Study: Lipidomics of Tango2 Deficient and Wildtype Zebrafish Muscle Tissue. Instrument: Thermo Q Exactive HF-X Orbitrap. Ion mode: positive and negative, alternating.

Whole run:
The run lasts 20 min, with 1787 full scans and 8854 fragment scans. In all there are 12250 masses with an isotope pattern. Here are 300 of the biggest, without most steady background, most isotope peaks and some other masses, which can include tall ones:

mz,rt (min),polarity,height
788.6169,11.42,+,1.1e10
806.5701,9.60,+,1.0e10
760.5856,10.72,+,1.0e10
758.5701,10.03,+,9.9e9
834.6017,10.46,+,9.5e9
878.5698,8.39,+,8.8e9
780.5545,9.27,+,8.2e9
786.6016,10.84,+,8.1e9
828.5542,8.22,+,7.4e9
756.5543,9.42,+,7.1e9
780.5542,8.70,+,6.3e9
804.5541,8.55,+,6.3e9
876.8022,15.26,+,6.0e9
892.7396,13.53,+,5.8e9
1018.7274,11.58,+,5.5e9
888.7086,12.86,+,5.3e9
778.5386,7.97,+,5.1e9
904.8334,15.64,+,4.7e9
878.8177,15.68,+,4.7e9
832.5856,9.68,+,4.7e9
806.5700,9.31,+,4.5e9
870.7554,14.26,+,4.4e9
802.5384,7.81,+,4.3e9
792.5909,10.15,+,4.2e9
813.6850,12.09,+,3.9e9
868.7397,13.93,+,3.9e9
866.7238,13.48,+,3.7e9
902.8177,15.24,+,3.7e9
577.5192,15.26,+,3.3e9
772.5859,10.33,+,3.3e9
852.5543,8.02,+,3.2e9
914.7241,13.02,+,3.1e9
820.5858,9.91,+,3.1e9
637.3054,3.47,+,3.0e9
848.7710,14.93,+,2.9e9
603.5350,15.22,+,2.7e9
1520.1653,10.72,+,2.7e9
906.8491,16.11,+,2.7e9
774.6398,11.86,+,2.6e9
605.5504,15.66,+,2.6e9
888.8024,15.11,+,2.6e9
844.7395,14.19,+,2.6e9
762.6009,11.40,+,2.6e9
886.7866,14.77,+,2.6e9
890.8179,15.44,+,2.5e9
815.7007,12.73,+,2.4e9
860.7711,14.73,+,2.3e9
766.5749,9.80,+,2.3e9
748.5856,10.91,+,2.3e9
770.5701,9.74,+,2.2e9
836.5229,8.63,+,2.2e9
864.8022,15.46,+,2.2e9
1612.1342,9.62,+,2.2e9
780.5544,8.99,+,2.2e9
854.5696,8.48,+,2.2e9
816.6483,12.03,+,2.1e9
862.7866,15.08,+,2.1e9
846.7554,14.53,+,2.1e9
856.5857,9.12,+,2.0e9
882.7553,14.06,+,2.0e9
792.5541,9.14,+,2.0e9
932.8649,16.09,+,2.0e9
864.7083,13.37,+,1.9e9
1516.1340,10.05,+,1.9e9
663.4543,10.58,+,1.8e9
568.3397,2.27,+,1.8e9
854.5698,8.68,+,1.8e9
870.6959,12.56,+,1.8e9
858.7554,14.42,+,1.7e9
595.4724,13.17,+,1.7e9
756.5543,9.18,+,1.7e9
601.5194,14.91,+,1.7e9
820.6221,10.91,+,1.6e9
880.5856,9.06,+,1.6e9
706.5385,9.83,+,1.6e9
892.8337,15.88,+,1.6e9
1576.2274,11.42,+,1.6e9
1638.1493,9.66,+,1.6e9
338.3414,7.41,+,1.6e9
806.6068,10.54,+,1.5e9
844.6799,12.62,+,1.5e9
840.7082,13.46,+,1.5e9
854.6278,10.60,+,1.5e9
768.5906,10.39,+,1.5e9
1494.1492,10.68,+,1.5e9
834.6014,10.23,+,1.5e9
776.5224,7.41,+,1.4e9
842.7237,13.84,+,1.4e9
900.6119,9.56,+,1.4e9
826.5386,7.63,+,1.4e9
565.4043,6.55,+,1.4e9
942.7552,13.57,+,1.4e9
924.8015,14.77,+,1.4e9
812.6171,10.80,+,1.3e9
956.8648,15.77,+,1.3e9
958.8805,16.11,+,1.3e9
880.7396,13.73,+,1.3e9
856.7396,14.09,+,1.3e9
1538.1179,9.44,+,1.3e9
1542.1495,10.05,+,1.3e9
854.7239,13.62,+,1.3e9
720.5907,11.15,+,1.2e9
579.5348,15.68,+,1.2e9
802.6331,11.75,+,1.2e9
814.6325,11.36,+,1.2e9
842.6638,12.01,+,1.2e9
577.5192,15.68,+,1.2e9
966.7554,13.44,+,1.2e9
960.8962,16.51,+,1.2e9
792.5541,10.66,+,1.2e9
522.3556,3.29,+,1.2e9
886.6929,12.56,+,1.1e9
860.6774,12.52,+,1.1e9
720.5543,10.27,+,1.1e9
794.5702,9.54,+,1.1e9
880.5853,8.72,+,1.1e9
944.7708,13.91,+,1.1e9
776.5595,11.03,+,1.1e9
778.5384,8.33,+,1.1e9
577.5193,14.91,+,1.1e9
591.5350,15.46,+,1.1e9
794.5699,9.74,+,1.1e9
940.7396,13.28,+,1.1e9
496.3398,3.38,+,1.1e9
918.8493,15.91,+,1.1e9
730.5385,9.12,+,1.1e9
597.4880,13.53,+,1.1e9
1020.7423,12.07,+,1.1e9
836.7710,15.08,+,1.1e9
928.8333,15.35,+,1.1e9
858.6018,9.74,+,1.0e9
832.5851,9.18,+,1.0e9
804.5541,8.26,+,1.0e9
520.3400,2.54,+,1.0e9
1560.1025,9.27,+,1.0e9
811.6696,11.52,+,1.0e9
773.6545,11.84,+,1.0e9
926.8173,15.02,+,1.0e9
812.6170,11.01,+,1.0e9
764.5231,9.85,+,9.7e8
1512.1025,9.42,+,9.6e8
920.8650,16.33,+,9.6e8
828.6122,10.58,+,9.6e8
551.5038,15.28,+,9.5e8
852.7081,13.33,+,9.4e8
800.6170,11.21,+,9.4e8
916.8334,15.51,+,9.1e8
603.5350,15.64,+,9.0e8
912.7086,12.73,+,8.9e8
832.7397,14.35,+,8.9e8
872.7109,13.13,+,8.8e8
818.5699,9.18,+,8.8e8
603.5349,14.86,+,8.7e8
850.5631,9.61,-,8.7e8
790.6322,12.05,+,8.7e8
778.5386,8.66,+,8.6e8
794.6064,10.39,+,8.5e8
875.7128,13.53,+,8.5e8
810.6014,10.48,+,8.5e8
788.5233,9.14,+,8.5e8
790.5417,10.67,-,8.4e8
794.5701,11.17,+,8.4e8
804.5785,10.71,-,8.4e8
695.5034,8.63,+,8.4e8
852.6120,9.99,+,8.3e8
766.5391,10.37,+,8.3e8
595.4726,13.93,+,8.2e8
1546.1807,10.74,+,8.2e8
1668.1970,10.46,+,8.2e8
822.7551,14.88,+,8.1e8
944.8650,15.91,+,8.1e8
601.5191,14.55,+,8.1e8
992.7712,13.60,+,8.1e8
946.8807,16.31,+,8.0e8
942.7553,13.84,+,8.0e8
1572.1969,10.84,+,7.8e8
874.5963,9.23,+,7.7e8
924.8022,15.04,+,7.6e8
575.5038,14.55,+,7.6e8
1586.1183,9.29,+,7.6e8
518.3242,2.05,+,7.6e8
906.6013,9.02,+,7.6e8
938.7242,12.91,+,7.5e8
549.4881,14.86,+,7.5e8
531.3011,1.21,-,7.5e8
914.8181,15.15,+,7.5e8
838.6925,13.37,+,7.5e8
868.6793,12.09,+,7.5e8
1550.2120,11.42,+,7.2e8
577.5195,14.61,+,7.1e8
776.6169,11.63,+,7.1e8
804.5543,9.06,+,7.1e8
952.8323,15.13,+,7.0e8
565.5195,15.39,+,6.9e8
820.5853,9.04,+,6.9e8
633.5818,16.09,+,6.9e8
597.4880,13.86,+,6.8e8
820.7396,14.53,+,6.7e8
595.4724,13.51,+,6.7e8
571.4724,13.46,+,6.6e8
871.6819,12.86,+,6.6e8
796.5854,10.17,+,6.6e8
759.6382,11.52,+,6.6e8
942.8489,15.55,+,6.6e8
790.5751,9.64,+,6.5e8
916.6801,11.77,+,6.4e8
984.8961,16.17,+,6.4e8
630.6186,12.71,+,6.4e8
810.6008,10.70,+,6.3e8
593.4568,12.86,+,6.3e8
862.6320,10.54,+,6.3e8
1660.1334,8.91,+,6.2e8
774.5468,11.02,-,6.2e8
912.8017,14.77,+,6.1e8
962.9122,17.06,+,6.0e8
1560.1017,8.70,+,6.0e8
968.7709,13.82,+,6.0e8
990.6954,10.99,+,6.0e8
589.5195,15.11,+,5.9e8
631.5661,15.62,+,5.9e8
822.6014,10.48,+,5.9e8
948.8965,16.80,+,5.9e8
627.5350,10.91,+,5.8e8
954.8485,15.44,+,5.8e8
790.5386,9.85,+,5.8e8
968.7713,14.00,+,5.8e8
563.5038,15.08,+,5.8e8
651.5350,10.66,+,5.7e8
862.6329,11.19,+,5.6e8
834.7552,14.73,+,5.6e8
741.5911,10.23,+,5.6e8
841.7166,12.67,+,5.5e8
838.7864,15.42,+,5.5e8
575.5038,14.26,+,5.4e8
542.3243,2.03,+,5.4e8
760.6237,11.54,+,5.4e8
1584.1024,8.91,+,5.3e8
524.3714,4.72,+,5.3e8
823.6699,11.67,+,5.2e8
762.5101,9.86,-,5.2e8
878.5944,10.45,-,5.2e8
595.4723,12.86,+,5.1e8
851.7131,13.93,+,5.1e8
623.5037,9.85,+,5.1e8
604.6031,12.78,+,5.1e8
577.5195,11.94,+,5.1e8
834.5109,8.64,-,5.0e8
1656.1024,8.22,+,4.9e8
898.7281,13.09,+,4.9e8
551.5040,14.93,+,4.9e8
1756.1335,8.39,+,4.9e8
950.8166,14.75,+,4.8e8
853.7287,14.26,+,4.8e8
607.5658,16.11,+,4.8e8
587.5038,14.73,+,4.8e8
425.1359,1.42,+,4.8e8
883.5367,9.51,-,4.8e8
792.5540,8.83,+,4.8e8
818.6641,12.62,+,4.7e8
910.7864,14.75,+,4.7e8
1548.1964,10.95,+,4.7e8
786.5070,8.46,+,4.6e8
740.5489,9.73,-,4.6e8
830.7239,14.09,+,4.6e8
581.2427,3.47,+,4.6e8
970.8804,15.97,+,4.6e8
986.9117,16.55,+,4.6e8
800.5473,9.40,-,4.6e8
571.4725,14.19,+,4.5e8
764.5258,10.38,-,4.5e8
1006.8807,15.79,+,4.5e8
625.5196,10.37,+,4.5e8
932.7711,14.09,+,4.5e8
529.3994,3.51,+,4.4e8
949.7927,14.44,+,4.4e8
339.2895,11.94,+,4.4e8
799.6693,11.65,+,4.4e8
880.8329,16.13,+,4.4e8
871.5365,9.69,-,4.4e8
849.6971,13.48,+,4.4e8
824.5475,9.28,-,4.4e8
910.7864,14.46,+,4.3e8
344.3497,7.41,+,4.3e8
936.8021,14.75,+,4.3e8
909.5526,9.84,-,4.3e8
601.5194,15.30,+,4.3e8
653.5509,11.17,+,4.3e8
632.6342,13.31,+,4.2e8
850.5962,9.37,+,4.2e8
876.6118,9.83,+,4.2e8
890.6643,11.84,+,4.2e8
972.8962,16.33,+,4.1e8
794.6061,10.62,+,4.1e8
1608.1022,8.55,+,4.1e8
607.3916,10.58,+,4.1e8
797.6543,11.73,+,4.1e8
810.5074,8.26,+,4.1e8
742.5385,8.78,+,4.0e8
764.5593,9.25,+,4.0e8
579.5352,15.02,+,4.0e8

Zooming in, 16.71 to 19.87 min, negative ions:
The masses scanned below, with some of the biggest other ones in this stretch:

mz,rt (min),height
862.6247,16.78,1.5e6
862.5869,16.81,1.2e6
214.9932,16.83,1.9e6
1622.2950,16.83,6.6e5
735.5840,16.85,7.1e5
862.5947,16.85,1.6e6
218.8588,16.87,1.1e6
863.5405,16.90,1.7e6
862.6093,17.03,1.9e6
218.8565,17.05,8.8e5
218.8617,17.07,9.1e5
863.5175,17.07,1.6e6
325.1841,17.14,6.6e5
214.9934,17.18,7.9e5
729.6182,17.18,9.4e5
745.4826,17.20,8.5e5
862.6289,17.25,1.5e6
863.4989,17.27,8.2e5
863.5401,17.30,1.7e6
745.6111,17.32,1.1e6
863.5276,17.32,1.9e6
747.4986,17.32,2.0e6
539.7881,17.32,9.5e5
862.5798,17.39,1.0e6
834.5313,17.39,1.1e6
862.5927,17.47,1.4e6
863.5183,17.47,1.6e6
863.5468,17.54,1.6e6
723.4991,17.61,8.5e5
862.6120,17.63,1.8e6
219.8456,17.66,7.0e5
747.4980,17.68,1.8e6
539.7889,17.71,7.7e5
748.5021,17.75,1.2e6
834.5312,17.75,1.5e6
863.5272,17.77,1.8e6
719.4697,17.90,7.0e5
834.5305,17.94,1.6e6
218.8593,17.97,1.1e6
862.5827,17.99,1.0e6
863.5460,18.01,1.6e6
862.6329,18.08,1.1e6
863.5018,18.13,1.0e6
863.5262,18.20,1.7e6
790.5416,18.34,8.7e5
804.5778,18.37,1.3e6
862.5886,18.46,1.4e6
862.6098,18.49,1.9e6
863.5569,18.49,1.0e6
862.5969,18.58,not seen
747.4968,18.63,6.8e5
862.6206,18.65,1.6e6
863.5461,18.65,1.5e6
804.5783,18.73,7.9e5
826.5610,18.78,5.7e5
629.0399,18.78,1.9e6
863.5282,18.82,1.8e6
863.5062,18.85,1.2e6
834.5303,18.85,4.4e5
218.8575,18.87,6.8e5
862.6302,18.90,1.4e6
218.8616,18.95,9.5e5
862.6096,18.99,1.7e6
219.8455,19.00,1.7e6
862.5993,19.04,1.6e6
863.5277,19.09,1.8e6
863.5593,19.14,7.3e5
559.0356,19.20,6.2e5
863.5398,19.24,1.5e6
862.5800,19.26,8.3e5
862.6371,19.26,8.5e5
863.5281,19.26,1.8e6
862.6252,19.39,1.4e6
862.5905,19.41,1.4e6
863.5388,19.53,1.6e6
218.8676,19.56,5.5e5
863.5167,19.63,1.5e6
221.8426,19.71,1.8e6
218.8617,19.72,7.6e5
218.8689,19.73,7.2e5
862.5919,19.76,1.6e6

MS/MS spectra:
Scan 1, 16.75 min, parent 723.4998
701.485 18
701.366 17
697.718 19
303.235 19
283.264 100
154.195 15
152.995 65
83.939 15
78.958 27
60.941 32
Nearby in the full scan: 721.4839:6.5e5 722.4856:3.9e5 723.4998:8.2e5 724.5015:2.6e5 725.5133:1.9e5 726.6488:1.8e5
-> The fragments point to phosphatidic acid: PA 18:0_20:4, C41H73O8P, [M-H]-. Chain lengths come from the fragments; sn-positions and double-bond positions are open.
Fragment ions:
- 303.235 C20H31O2-

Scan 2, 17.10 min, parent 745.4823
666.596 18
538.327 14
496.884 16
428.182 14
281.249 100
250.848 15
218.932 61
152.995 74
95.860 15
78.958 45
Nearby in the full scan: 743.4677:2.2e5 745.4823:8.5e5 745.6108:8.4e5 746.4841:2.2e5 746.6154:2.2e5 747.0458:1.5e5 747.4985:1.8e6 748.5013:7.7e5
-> Best ion formula, uncertain: C43H70O8P-.

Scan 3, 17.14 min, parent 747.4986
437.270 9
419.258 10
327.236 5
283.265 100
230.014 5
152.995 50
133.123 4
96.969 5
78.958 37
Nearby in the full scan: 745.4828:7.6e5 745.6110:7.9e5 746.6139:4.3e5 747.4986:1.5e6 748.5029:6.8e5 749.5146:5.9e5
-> Lipid: PA 18:0_22:6 (C43H73O8P, [M-H]-).
Fragment ions:
- 437.270 C21H42O7P-
- 419.258 C21H40O6P-
- 283.265 C18H35O2-

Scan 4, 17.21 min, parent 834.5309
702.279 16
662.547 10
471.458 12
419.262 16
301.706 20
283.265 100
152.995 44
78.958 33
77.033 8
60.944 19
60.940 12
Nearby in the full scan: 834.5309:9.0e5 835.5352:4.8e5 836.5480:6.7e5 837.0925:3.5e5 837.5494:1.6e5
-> Best ion formula, uncertain: C46H77NO10P-.

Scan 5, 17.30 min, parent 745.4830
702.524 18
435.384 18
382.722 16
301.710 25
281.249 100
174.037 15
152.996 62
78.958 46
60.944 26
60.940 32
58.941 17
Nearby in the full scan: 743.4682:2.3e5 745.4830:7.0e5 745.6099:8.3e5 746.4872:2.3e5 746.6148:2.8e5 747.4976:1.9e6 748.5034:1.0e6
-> A weak lead: PA 40:7, C43H71O8P, [M-H]-. The spectrum may be mixed.

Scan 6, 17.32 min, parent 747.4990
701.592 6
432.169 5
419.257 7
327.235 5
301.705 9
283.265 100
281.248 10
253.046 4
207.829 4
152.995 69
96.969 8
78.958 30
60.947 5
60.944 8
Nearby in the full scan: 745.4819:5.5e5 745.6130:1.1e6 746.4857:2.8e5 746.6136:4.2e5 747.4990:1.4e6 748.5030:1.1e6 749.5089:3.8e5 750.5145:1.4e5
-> phosphatidic acid; PA 18:0_22:6; C43H73O8P; [M-H]-. Double-bond positions are not determined.
Fragment ions:
- 327.235 C22H31O2-
- 283.265 C18H35O2-

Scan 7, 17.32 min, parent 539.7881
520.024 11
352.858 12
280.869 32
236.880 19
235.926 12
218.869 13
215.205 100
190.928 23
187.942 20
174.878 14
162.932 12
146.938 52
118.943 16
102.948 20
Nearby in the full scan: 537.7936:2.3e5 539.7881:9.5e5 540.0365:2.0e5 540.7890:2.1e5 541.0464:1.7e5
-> Reads as inorganic or metal-containing ion.

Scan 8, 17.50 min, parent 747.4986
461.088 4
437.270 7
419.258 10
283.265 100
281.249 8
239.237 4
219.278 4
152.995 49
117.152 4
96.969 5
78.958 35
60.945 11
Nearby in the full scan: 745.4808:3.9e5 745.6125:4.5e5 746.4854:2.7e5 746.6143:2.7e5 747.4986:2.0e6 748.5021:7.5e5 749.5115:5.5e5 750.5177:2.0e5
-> Ion C43H72O8P-, likely [M-H]- of C43H73O8P; structure open. Class: Glycerophospholipids.
Fragment ions:
- 437.270 C21H42O7P-
- 419.258 C21H40O6P-
- 283.265 C18H35O2-

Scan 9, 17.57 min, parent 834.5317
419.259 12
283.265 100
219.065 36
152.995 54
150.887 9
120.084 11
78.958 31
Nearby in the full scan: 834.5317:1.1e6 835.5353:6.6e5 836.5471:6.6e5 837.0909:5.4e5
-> Ion C46H77NO10P-, likely [M-H]- of C46H78NO10P; structure open. Class: Glycerophospholipids.
Fragment ions:
- 419.259 C21H40O6P-
- 283.265 C18H35O2-
- 219.065 C5H16O7P-

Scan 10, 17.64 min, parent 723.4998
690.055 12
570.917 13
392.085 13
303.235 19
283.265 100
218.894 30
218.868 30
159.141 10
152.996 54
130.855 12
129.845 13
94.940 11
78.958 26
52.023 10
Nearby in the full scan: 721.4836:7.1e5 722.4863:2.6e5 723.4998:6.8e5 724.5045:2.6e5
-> Level 3: PA 18:0_20:4 | C41H73O8P | [M-H]-.
Fragment ions:
- 303.235 C20H31O2-
- 283.265 C18H35O2-
- 152.996 C3H6O5P-

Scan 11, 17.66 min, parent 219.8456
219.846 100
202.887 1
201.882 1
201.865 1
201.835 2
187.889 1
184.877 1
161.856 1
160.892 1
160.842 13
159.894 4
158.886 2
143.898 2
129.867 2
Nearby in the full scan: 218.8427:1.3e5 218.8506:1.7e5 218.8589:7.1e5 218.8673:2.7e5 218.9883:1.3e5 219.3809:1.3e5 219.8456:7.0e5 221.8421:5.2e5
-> Reads as inorganic or metal-containing ion.

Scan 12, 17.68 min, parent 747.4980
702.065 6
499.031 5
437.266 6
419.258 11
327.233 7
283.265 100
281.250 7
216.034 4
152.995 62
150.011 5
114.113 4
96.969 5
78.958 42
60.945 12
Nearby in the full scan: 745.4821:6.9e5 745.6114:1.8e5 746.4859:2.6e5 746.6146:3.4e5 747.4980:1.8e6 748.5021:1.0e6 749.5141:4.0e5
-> [M-H]- of PA 18:0_22:6, C43H73O8P (rule-based lipid annotation).
Fragment ions:
- 419.258 C21H40O6P-
- 327.233 C15H36O5P-
- 283.265 C18H35O2-
- 281.250 C18H33O2-
- 96.969 H2O4P-

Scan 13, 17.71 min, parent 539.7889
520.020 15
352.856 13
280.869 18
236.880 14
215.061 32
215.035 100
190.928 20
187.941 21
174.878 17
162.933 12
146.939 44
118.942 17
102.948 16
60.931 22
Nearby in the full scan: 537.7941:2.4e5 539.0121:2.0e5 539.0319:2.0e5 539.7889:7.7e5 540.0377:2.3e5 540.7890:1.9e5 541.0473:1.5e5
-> Reads as inorganic or metal-containing ion.

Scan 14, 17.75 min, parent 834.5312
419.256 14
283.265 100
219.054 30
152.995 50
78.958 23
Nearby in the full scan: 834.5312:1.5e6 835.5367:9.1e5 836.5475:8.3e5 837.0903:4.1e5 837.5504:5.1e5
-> Ion C46H77NO10P-, likely [M-H]- of C46H78NO10P; structure open. Class: Glycerophospholipids.
Fragment ions:
- 283.265 C18H35O2-
- 219.054 C11H9NO4-•

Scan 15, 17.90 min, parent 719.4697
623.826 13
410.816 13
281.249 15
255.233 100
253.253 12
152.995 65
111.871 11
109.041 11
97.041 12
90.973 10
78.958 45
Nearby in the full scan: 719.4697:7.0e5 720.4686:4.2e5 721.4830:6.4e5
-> Small ions: 109.041 C5H5N2O-, 97.041 C4H5N2O-. No formula scored well. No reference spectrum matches.

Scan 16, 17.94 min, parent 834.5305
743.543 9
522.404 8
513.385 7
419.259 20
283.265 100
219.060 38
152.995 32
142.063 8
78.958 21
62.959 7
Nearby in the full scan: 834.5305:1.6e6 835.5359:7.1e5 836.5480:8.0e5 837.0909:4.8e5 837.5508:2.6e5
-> Ion C46H77NO10P-, likely [M-H]- of C46H78NO10P; structure open. Class: Glycerophospholipids.
Fragment ions:
- 743.543 C45H76O6P-
- 419.259 C21H40O6P-
- 283.265 C18H35O2-

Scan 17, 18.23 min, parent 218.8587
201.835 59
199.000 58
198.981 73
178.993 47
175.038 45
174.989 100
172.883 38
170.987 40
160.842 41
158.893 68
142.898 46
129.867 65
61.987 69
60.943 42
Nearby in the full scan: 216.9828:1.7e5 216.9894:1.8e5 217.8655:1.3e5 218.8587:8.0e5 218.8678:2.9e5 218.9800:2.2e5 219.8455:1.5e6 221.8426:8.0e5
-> Reads as inorganic or metal-containing ion.

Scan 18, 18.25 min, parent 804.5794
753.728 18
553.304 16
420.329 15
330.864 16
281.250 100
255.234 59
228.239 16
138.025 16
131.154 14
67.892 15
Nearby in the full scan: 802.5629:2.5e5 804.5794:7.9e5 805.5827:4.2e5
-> A weak lead: PC 34:1, C42H82NO8P, [M+HCOO]-.
Fragment ions:
- 420.329 C29H42NO-
- 281.250 C18H33O2-
- 255.234 C16H31O2-

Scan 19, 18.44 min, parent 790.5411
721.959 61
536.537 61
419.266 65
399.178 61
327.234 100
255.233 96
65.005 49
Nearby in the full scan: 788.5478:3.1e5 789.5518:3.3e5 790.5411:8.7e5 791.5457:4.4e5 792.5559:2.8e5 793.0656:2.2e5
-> Best ion formula, uncertain: C45H77NO8P-.
Fragment ions:
- 327.234 C22H31O2-
- 255.233 C16H31O2-
Candidates for C45H78NO8P [M-H]-, with the chance of each:
- PE-NMe2(16:0/22:6(4Z,7Z,10Z,13Z,16Z,19Z)), CCC=CCC=CCC=CCC=CCC=CCC=CCCC(=O)OC(COC(=O)CCCCCCCCCCCCCCC)COP(=O)(O)OCCN(C)C 0.17
- PE-NMe2(22:6(4Z,7Z,10Z,13Z,16Z,19Z)/16:0), CCC=CCC=CCC=CCC=CCC=CCC=CCCC(=O)OCC(COP(=O)(O)OCCN(C)C)OC(=O)CCCCCCCCCCCCCCC 0.06
- none of these 0.77

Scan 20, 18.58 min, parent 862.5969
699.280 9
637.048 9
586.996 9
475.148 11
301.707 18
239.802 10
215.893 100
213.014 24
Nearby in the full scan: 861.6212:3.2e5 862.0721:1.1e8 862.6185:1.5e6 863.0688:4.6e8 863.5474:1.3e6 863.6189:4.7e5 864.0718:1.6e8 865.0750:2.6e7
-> Best ion formula, uncertain: C49H85NO9P-. Much of the strong signal is not assigned to this ion.

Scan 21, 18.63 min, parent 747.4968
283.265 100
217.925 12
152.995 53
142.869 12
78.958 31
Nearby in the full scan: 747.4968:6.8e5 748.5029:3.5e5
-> Ion C43H72O8P-, likely [M-H]- of C43H73O8P; structure open.

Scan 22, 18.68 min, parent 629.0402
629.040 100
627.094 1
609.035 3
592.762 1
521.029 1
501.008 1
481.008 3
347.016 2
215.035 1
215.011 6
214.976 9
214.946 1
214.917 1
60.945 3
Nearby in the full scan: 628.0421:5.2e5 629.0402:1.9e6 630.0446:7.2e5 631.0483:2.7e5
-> Formula only (level 4): ion C20H19BrFN8O10-; adduct uncertain.
Fragment ions:
- 629.040 C20H19BrFN8O10- (precursor)
- 609.035 C20H18BrN8O10-
- 501.008 C17H15BrFN4O8-
- 215.035 C12H7O4-
- 214.946 C6H4BrN2O2-

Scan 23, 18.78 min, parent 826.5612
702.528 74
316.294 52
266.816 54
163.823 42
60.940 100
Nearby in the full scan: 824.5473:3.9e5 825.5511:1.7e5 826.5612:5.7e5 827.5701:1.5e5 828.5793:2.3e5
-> Best ion formula, uncertain: C45H81NO10P-. Much of the strong signal is not assigned to this ion.

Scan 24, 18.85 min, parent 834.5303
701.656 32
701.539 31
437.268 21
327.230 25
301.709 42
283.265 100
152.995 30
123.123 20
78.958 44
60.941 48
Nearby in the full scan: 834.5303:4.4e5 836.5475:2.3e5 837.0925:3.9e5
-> Best ion formula, uncertain: C46H77NO10P-.

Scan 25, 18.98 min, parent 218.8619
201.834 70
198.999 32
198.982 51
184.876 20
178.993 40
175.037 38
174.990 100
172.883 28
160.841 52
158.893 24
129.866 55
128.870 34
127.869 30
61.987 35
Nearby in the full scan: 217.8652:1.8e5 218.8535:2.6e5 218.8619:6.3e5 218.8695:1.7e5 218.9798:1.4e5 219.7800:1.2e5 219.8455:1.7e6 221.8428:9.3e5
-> Reads as inorganic or metal-containing ion.

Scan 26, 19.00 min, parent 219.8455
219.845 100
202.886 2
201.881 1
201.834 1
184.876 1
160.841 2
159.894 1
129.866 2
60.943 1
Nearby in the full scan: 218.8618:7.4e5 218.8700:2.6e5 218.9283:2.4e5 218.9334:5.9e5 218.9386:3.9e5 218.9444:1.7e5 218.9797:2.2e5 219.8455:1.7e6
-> Reads as inorganic or metal-containing ion.

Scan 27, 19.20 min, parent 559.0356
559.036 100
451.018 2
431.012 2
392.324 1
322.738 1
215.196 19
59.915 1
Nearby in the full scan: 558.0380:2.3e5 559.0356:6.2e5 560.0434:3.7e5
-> Reads as inorganic or metal-containing ion. This scan alone may not settle the call.

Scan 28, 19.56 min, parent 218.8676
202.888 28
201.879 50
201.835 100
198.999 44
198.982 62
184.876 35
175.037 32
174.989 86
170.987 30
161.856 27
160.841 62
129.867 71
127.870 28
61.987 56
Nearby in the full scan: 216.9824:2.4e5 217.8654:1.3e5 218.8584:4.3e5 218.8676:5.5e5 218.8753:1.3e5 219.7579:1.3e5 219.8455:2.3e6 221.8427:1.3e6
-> Reads as inorganic or metal-containing ion. The spectrum may be mixed.

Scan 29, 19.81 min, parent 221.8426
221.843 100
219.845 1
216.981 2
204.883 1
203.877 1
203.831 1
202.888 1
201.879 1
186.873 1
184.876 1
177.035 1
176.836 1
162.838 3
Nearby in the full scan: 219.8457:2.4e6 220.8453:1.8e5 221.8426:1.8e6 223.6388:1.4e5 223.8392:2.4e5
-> Reads as inorganic or metal-containing ion.

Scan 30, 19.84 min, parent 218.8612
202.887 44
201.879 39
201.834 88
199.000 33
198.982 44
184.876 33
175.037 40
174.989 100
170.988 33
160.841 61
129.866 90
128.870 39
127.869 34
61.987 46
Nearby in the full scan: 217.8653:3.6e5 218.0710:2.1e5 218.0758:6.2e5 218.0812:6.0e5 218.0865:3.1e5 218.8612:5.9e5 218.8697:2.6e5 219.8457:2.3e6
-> Reads as inorganic or metal-containing ion.

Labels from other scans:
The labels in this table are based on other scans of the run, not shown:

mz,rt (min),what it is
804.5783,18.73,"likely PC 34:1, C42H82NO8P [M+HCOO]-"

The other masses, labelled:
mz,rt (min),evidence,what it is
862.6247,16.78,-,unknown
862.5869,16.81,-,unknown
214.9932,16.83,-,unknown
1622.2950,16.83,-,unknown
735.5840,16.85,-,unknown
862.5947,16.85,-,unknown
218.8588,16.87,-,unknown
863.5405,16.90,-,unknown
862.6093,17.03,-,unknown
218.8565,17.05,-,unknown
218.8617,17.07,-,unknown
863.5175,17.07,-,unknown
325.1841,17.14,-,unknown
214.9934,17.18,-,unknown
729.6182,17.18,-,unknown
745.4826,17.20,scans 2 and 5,"tentatively PA 40:7, C43H71O8P [M-H]- (the spectrum may be mixed)"
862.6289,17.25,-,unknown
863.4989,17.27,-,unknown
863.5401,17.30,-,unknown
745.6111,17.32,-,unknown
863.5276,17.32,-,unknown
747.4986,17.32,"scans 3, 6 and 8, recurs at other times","PA 18:0_22:6, C43H73O8P [M-H]- (perhaps background, or a peak's tail)"
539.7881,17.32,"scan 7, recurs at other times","probably an inorganic or metal-containing ion (perhaps background, or a peak's tail)"
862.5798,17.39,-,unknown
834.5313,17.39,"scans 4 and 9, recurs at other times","probably C46H78NO10P [M-H]- (perhaps background, or a peak's tail)"
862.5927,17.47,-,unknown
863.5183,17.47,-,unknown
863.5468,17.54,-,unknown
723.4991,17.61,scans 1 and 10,"PA 18:0_20:4, C41H73O8P [M-H]-"
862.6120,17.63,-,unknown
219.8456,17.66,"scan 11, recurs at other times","probably an inorganic or metal-containing ion (perhaps background, or a peak's tail)"
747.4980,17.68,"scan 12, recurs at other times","PA 18:0_22:6, C43H73O8P [M-H]- (perhaps background, or a peak's tail)"
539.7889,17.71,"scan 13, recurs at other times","probably an inorganic or metal-containing ion (perhaps background, or a peak's tail)"
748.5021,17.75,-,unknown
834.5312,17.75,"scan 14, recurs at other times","probably C46H78NO10P [M-H]- (perhaps background, or a peak's tail)"
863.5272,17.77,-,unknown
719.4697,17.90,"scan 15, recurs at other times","unknown (perhaps background, or a peak's tail)"
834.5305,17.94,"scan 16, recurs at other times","probably C46H78NO10P [M-H]- (perhaps background, or a peak's tail)"
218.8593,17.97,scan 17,probably an inorganic or metal-containing ion
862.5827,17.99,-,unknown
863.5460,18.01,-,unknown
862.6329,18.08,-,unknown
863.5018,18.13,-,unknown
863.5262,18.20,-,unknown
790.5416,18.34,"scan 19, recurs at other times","tentatively C45H77NO8P- (perhaps background, or a peak's tail)"
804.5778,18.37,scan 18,"tentatively PC 34:1, C42H82NO8P [M+HCOO]-"
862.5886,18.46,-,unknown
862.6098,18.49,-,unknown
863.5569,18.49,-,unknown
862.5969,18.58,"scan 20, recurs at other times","tentatively C49H85NO9P- (the spectrum may be mixed) (not in the survey scan, so doubtful) (perhaps background, or a peak's tail)"
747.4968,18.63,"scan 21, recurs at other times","probably C43H73O8P [M-H]- (perhaps background, or a peak's tail)"
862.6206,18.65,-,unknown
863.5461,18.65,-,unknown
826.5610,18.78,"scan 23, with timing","tentatively C45H81NO10P- (the spectrum may be mixed), though it may just be [M-H+HCOONa]- of the molecule that gives 804.5783 (likely PC 34:1)"
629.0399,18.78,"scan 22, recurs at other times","C20H19BrFN8O10- (perhaps background, or a peak's tail)"
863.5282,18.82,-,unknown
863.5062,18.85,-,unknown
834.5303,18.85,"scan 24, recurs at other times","tentatively C46H77NO10P- (perhaps background, or a peak's tail)"
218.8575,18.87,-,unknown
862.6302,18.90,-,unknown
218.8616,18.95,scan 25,probably an inorganic or metal-containing ion
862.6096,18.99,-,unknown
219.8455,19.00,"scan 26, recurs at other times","probably an inorganic or metal-containing ion (perhaps background, or a peak's tail)"
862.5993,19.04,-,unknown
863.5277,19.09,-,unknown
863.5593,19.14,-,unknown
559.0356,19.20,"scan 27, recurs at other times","probably an inorganic or metal-containing ion (perhaps background, or a peak's tail)"
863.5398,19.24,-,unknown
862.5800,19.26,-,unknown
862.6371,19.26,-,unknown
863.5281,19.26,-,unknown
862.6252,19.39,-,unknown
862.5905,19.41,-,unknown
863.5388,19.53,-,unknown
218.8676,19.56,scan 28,probably an inorganic or metal-containing ion
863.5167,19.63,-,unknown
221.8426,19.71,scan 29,probably an inorganic or metal-containing ion
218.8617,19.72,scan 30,probably an inorganic or metal-containing ion
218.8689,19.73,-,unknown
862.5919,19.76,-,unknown